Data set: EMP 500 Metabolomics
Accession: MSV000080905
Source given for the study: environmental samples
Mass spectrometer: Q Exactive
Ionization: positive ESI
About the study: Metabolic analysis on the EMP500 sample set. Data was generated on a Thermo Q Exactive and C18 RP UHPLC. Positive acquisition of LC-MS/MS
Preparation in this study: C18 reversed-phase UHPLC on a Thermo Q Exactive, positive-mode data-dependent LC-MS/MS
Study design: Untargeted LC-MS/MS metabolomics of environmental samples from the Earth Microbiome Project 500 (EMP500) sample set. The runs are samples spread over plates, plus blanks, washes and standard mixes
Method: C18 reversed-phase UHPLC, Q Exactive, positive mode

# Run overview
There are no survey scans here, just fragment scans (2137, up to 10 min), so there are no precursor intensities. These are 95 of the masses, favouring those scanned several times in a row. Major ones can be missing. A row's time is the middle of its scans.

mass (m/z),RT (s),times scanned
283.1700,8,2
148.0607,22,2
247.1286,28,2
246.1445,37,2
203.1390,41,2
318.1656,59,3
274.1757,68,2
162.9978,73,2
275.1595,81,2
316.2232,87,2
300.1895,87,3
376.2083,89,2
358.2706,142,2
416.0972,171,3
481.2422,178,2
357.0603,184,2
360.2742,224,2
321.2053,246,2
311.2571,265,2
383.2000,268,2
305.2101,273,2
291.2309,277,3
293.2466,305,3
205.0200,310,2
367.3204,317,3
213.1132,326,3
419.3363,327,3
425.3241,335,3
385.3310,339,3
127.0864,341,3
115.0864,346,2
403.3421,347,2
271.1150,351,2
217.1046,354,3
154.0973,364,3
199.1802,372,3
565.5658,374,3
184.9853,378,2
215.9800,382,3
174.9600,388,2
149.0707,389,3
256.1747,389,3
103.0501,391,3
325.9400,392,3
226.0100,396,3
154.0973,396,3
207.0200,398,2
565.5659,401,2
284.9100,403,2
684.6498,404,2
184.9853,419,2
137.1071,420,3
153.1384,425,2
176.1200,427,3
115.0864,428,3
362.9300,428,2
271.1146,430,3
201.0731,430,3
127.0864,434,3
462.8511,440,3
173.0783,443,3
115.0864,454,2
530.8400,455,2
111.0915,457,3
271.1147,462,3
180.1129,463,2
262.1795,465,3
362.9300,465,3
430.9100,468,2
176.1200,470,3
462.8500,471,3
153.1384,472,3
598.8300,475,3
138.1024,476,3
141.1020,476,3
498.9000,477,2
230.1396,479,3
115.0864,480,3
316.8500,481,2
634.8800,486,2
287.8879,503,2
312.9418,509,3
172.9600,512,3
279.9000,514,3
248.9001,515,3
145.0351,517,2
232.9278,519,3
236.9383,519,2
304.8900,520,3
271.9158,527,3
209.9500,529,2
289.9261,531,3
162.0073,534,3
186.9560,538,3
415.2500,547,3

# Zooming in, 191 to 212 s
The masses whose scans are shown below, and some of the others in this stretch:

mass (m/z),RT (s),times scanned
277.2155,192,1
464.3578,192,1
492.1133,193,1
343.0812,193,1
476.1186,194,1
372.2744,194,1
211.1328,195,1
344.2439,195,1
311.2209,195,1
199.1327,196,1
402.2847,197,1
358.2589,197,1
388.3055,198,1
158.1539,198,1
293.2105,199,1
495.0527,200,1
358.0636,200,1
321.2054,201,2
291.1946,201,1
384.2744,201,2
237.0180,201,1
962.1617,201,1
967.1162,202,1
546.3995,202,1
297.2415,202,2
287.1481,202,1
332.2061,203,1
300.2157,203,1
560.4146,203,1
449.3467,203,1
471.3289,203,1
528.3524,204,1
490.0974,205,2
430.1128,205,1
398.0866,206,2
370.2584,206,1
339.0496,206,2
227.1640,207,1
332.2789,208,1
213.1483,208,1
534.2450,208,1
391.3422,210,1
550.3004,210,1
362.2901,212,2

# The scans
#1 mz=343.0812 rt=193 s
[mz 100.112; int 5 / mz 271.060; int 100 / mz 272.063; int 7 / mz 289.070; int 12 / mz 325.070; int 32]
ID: Ion formula C18H15O7+; adduct and structure open. Estimated probability 0.99.
Peak assignments:
271.060 C15H11O5+ loss of C3H4O2
289.070 C15H13O6+ loss of C3H2O
325.070 C18H13O6+ loss of H2O

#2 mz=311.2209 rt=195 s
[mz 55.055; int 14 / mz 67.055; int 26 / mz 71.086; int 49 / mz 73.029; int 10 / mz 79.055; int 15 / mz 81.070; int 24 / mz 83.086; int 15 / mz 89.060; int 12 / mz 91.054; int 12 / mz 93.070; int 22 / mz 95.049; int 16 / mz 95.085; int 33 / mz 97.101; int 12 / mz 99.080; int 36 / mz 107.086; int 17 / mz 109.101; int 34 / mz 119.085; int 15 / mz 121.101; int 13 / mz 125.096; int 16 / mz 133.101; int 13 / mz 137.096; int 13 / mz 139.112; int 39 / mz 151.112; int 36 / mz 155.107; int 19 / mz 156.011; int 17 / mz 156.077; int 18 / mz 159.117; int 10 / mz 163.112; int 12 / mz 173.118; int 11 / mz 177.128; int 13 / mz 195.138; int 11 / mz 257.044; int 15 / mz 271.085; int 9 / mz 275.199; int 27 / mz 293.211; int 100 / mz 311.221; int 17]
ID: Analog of FA 18:3;O; mass difference +15.9949, +O. (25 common, 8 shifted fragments) Formula C18H30O4, [M+H]+. The formula is firmer than the structure.
Peak assignments:
55.055 C4H7+
67.055 C5H7+
71.086 C5H11+
79.055 C6H7+
81.070 C6H9+
83.086 C6H11+
91.054 C7H7+
93.070 C7H9+
95.049 C6H7O+
95.085 C7H11+
97.101 C7H13+
99.080 C6H11O+
107.086 C8H11+
109.101 C8H13+
119.085 C9H11+ loss of C9H20O4
121.101 C9H13+ loss of C9H18O4
125.096 C8H13O+ loss of C10H18O3
133.101 C10H13+ loss of C8H18O4
137.096 C9H13O+ loss of C9H18O3
139.112 C9H15O+ loss of C9H16O3
151.112 C10H15O+ loss of C8H16O3
163.112 C11H15O+ loss of C7H16O3
177.128 C12H17O+ loss of C6H14O3
195.138 C12H19O2+ loss of C6H12O2
275.199 C18H27O2+ loss of 2 H2O
293.211 C18H29O3+ loss of H2O
311.221 precursor

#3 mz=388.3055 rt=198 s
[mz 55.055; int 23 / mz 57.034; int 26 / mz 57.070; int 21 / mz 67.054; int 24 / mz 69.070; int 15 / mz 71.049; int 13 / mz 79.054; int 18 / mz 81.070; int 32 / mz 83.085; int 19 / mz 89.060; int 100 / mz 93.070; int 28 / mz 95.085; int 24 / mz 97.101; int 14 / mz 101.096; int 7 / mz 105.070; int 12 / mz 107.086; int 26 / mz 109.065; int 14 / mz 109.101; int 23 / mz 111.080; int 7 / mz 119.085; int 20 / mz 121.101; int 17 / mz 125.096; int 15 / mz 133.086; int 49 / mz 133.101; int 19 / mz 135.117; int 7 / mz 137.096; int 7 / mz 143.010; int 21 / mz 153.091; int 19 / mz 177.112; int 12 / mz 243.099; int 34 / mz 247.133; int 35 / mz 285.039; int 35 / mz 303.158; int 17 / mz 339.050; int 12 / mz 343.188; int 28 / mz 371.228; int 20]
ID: Likely formula C21H38O5 ([M+NH4]+, ion C21H42NO5+). Estimated probability 0.89.
Peak assignments:
55.055 C4H7+
57.034 C3H5O+
57.070 C4H9+
67.054 C5H7+
69.070 C5H9+
71.049 C4H7O+
79.054 C6H7+
81.070 C6H9+
83.085 C6H11+
93.070 C7H9+
95.085 C7H11+
97.101 C7H13+
101.096 C6H13O+
105.070 C8H9+
107.086 C8H11+
109.065 C7H9O+
109.101 C8H13+
111.080 C7H11O+
119.085 C9H11+
121.101 C9H13+
125.096 C8H13O+
133.101 C10H13+
135.117 C10H15+
137.096 C9H13O+
153.091 C9H13O2+

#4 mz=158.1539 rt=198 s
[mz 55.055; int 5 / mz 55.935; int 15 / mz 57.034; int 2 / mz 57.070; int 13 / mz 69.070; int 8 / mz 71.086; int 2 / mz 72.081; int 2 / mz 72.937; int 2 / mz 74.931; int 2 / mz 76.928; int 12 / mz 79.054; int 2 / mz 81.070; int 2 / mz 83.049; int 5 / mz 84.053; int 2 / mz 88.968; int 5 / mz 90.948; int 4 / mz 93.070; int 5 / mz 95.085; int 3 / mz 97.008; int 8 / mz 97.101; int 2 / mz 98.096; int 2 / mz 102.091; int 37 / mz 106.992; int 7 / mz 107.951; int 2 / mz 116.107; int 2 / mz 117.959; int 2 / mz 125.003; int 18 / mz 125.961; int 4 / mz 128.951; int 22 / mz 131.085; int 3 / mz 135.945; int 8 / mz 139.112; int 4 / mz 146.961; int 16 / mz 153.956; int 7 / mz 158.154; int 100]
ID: Likely formula C9H19NO ([M+H]+, ion C9H20NO+).

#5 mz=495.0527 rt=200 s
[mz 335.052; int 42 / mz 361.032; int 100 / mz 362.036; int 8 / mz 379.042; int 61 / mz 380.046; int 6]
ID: [M+Na]+ of C22H16O12: Fumarprotocetraric Acid, Cc1cc(O)c(C=O)c2c1C(=O)Oc1c(COC(=O)C=CC(=O)O)c(O)c(C(=O)O)c(C)c1O2. Estimated probability 0.93.
Ranked candidates for C22H16O12 [M+Na]+:
Fumarprotocetraric Acid, Cc1cc(O)c(C=O)c2c1C(=O)Oc1c(COC(=O)C=CC(=O)O)c(O)c(C(=O)O)c(C)c1O2 0.93
Cc1cc(O)c(C=O)c2c1C(=O)Oc1c(CC(=O)OC=CC(=O)O)c(O)c(C(=O)O)c(C)c1O2 0.05
not listed 0.02
Peak assignments:
335.052 C17H12NaO6+ loss of C5H4O6
361.032 C18H10NaO7+ loss of C4H6O5
379.042 C18H12NaO8+ loss of C4H4O4

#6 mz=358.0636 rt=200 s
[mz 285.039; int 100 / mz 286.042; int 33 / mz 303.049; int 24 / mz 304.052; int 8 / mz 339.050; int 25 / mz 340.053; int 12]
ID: Ion formula probably C18H13O8+. What was isolated is the M+1 isotope of that ion. Estimated probability 0.70.

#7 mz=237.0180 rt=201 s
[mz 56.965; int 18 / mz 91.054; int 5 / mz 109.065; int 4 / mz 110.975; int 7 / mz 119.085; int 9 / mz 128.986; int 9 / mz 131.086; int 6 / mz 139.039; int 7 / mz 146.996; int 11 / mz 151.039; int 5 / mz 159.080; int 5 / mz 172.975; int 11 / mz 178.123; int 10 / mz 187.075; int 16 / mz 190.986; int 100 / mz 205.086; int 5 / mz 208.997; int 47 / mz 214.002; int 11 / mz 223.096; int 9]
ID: Reads as inorganic or metal-containing ion. Estimated probability 0.80.

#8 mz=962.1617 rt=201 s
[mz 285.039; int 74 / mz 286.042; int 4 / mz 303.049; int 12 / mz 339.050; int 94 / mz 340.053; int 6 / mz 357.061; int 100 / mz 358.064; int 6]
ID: [2M+NH4]+ of C22H16O12, probably Fumarprotocetraric Acid, Cc1cc(O)c(C=O)c2c1C(=O)Oc1c(COC(=O)C=CC(=O)O)c(O)c(C(=O)O)c(C)c1O2. Another ion of the same compound would help confirm this. Estimated probability 0.83.
Peak assignments:
285.039 C15H9O6+
303.049 C15H11O7+
339.050 C18H11O7+
357.061 C18H13O8+

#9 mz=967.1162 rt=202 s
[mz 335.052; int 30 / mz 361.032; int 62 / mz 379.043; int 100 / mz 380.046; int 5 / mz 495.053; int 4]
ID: Elutes with scan 5, and the two masses fit one molecule, C22H16O12, as [M+Na]+ there and [2M+Na]+ here. [2M+Na]+ of C22H16O12, probably Fumarprotocetraric Acid, Cc1cc(O)c(C=O)c2c1C(=O)Oc1c(COC(=O)C=CC(=O)O)c(O)c(C(=O)O)c(C)c1O2. Another ion of the same compound would help confirm this. Estimated probability 0.78.
Peak assignments:
335.052 C17H12NaO6+

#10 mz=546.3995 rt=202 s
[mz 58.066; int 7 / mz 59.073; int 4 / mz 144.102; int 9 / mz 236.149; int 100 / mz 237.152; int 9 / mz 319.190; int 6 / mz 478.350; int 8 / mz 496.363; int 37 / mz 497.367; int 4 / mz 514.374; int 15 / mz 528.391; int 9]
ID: Neutral losses: CH4O to 514.374. Formula candidates: C29H56NO8+ 0.81. Top candidate: [M+H]+ of C29H55NO8. Under C29H56NO8+: peaks explained: 528.391 C29H54NO7+, 514.374 C28H52NO7+, 496.363 C28H50NO6+, 236.149 C10H22NO5+, 144.102 C7H14NO2+, 58.066 C3H8N+. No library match.

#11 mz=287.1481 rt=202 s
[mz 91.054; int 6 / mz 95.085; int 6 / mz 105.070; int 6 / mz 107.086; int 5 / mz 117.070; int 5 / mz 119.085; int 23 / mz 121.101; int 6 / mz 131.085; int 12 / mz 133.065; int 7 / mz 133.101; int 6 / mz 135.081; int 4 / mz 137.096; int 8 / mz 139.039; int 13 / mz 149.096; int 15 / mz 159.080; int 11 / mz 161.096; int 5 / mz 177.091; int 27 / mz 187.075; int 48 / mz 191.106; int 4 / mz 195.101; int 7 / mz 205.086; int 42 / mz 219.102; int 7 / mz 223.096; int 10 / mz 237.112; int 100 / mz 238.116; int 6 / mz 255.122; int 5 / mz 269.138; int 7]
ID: Likely formula C14H22O6 ([M+H]+, ion C14H23O6+). Estimated probability 0.98.
Peak assignments:
91.054 C7H7+ loss of C7H16O6
95.085 C7H11+ loss of C7H12O6
105.070 C8H9+ loss of C6H14O6
107.086 C8H11+ loss of C6H12O6
117.070 C9H9+
119.085 C9H11+ loss of C5H12O6
121.101 C9H13+ loss of C5H10O6
131.085 C10H11+
133.065 C9H9O+
133.101 C10H13+ loss of C4H10O6
135.081 C9H11O+ loss of C5H12O5
137.096 C9H13O+ loss of C5H10O5
139.039 C7H7O3+ loss of C7H16O3
149.096 C10H13O+ loss of C4H10O5
159.080 C11H11O+
161.096 C11H13O+
177.091 C11H13O2+
187.075 C12H11O2+
191.106 C12H15O2+
195.101 C11H15O3+ loss of C3H8O3
205.086 C12H13O3+
219.102 C13H15O3+
223.096 C12H15O4+
237.112 C13H17O4+
255.122 C13H19O5+ loss of CH4O
269.138 C14H21O5+ loss of H2O

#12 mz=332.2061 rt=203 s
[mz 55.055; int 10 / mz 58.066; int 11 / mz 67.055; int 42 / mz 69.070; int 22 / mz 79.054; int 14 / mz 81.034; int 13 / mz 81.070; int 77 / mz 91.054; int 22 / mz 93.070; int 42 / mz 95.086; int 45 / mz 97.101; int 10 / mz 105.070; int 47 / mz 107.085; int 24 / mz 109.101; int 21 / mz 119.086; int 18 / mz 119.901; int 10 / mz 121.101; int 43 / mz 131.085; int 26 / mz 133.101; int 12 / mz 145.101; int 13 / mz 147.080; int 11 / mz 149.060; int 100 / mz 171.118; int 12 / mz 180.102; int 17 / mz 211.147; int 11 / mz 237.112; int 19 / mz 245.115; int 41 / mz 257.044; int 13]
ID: Ion formula probably C16H30NO6+. Estimated probability 0.59.
Peak assignments:
55.055 C4H7+
58.066 C3H8N+
67.055 C5H7+
69.070 C5H9+
79.054 C6H7+
81.034 C5H5O+
81.070 C6H9+
91.054 C7H7+
93.070 C7H9+
95.086 C7H11+
97.101 C7H13+
105.070 C8H9+
107.085 C8H11+
109.101 C8H13+
119.086 C9H11+
121.101 C9H13+
131.085 C10H11+
133.101 C10H13+
145.101 C11H13+
147.080 C10H11O+
149.060 C9H9O2+
180.102 C10H14NO2+
237.112 C13H17O4+

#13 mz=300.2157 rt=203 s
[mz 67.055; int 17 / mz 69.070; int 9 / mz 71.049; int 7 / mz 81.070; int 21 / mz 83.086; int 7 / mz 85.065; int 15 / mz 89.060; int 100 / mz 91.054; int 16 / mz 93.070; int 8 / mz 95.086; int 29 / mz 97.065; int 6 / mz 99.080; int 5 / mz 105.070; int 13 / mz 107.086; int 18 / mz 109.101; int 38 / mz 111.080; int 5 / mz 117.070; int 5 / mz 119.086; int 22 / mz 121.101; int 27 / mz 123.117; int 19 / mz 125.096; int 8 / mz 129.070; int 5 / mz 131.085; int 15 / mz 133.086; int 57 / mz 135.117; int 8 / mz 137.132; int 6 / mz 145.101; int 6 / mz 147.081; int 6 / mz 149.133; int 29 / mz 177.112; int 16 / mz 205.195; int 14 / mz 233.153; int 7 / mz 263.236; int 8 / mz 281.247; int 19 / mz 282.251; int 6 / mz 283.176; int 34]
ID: Ion formula probably C16H30NO4+. Estimated probability 0.82.
Peak assignments:
67.055 C5H7+
69.070 C5H9+
71.049 C4H7O+
81.070 C6H9+
83.086 C6H11+
85.065 C5H9O+
91.054 C7H7+
93.070 C7H9+
95.086 C7H11+
97.065 C6H9O+
99.080 C6H11O+
105.070 C8H9+
107.086 C8H11+ loss of C8H19NO4
109.101 C8H13+ loss of C8H17NO4
111.080 C7H11O+ loss of C9H19NO3
117.070 C9H9+
119.086 C9H11+
121.101 C9H13+ loss of C7H17NO4
123.117 C9H15+ loss of C7H15NO4
125.096 C8H13O+ loss of C8H17NO3
129.070 C10H9+
131.085 C10H11+
135.117 C10H15+ loss of C6H15NO4
137.132 C10H17+ loss of C6H13NO4
145.101 C11H13+
147.081 C10H11O+
149.133 C11H17+ loss of C5H13NO4
205.195 C15H25+ loss of CH5NO4
233.153 C15H21O2+

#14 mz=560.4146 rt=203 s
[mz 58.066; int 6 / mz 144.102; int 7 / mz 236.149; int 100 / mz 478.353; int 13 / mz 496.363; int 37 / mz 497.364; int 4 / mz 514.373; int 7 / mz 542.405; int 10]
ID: Formula candidates: C30H58NO8+ 0.90. Top candidate: [M+H]+ of C30H57NO8. Under C30H58NO8+: fragment formulas: 542.405 C30H56NO7+, 514.373 C28H52NO7+, 496.363 C28H50NO6+, 478.353 C28H48NO5+, 236.149 C10H22NO5+, 144.102 C7H14NO2+, 58.066 C3H8N+. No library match.

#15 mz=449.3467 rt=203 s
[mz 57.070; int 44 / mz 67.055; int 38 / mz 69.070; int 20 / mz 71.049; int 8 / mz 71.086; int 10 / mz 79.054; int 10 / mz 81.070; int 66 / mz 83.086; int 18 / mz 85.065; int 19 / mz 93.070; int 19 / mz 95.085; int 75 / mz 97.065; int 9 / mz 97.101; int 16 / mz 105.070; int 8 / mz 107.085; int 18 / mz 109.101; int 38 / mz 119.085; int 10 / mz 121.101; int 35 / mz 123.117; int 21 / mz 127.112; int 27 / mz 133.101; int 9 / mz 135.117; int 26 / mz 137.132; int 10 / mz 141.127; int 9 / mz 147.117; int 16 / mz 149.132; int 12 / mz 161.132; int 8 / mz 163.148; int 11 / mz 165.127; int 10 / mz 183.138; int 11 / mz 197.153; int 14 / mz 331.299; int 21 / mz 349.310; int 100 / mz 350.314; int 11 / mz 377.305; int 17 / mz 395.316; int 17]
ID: Neutral losses: 3 H2O to 395.316. Formula candidates: C24H49O7+ 0.71. Top candidate: [M+H]+ of C24H48O7. Under C24H49O7+: assigned ions: 395.316 C24H43O4+, 377.305 C24H41O3+, 349.310 C23H41O2+, 331.299 C23H39O+, 197.153 C12H21O2+, 183.138 C11H19O2+, 165.127 C11H17O+, 163.148 C12H19+, 161.132 C12H17+, 149.132 C11H17+, 147.117 C11H15+, 141.127 C9H17O+, 137.132 C10H17+, 135.117 C10H15+, 133.101 C10H13+, 127.112 C8H15O+, 123.117 C9H15+, 121.101 C9H13+, 119.085 C9H11+, 109.101 C8H13+, 107.085 C8H11+, 105.070 C8H9+, 97.101 C7H13+, 97.065 C6H9O+, 95.085 C7H11+, 93.070 C7H9+, 85.065 C5H9O+, 83.086 C6H11+, 81.070 C6H9+, 79.054 C6H7+, 71.086 C5H11+, 71.049 C4H7O+, 69.070 C5H9+, 67.055 C5H7+, 57.070 C4H9+. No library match.

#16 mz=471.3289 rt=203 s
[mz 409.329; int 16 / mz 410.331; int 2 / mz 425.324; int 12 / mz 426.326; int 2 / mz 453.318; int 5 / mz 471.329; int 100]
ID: Ion formula probably C24H48NaO7+. Estimated probability 0.56.
Peak assignments:
409.329 C23H46NaO4+ loss of CH2O3
425.324 C23H46NaO5+ loss of CH2O2
453.318 C24H46NaO6+ loss of H2O
471.329 precursor

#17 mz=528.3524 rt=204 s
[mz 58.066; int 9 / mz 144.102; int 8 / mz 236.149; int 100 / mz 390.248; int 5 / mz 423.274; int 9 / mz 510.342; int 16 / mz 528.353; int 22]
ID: Tentatively the lipid LDGTS 18:3;O2 (C28H49NO8, [M+H]+). Estimated probability 0.74.
Peak assignments:
58.066 C3H8N+
144.102 C7H14NO2+
236.149 C10H22NO5+
390.248 C19H36NO7+ loss of C9H14O
423.274 C24H39O6+ loss of C4H11NO2
510.342 C28H48NO7+ loss of H2O
528.353 precursor

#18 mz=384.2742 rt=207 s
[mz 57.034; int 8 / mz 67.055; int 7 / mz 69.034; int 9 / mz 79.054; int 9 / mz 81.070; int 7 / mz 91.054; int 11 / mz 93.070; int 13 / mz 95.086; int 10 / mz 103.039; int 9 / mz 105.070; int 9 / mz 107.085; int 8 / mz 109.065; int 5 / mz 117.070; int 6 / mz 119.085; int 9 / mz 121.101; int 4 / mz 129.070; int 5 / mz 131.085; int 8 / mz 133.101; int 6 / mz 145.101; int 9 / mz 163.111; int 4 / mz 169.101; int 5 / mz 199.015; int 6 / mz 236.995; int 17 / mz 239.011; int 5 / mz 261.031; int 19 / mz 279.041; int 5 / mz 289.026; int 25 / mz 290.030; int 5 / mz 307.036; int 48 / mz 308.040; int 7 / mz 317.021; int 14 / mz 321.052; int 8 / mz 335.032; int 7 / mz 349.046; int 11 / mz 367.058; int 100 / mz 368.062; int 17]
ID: Ion formula probably C21H38NO5+. Some main peaks are unassigned, so the spectrum may be mixed.

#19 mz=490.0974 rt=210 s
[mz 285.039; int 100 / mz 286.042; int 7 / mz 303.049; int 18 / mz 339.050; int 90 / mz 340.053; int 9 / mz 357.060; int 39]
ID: Appears at about the same time as scan 8, and together they fit one molecule, C22H16O12, as [2M+NH4]+ there and [M+NH4]+ here. [M+NH4]+ of C22H16O12, probably Fumarprotocetraric Acid, Cc1cc(O)c(C=O)c2c1C(=O)Oc1c(COC(=O)C=CC(=O)O)c(O)c(C(=O)O)c(C)c1O2. Estimated probability 0.87. Class: Depsides and depsidones.
Ranked candidates:
Fumarprotocetraric Acid, Cc1cc(O)c(C=O)c2c1C(=O)Oc1c(COC(=O)C=CC(=O)O)c(O)c(C(=O)O)c(C)c1O2 as [M+NH4]+ 0.87
Cc1cc(O)c(C=O)c2c1C(=O)Oc1c(CO)c(O)c(C(=O)NC(CC(=O)O)C(=O)O)c(C)c1O2 as [M+H]+ (in silico) 0.03
not listed 0.10
Peak assignments:
285.039 C15H9O6+
303.049 C15H11O7+ loss of C7H9NO5
339.050 C18H11O7+ loss of C4H9NO5
357.060 C18H13O8+ loss of C4H7NO4

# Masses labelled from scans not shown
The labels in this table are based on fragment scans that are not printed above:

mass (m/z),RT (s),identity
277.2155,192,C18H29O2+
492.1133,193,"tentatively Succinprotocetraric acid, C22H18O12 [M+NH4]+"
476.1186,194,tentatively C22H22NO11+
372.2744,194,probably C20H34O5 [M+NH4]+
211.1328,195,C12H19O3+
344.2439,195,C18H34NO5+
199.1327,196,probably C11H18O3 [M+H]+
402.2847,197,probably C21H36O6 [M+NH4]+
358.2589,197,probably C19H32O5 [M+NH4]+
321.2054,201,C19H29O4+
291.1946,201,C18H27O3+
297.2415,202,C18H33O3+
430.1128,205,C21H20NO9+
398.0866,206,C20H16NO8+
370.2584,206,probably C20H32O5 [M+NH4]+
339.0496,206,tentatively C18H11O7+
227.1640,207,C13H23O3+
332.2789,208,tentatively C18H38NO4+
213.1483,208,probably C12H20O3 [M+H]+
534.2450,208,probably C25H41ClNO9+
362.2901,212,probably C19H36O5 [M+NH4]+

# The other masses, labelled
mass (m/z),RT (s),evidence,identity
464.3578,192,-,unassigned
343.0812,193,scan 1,C18H15O7+
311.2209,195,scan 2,probably C18H30O4 [M+H]+
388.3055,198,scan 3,probably C21H38O5 [M+NH4]+
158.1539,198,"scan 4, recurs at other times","probably C9H19NO [M+H]+ (perhaps background, or a peak's tail)"
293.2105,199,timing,probably [M+H-H2O]+ of the molecule that gives 311.2209 (C18H30O4)
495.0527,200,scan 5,"Fumarprotocetraric Acid, C22H16O12 [M+Na]+"
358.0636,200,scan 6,perhaps an isotope peak of C18H13O8+
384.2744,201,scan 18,tentatively C21H38NO5+ (the spectrum may be mixed)
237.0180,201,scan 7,probably an inorganic or metal-containing ion
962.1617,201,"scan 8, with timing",probably [2M+NH4]+ of the molecule that gives 490.0974 (likely Fumarprotocetraric Acid)
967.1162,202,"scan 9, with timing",probably [2M+Na]+ of the molecule that gives 495.0527 (Fumarprotocetraric Acid)
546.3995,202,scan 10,unassigned
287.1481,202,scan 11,probably C14H22O6 [M+H]+
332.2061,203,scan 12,tentatively C16H30NO6+
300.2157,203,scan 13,tentatively C16H30NO4+
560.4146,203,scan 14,unassigned
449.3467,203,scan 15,unassigned
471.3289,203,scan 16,tentatively C24H48NaO7+
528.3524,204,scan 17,"tentatively LDGTS 18:3;O2, C28H49NO8 [M+H]+"
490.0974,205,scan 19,"likely Fumarprotocetraric Acid, C22H16O12 [M+NH4]+"
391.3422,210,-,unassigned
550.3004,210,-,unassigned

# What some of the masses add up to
- At 195 s, 2 masses probably come from one molecule, C18H30O4: 311.2209 [M+H]+ and 293.2105 [M+H-H2O]+.
- At 200 s, 2 masses probably come from one molecule, Fumarprotocetraric Acid (C22H16O12): 495.0527 [M+Na]+ and 967.1162 [2M+Na]+.
- At 205 s, 2 masses probably come from one molecule, likely Fumarprotocetraric Acid (C22H16O12): 490.0974 [M+NH4]+ and 962.1617 [2M+NH4]+.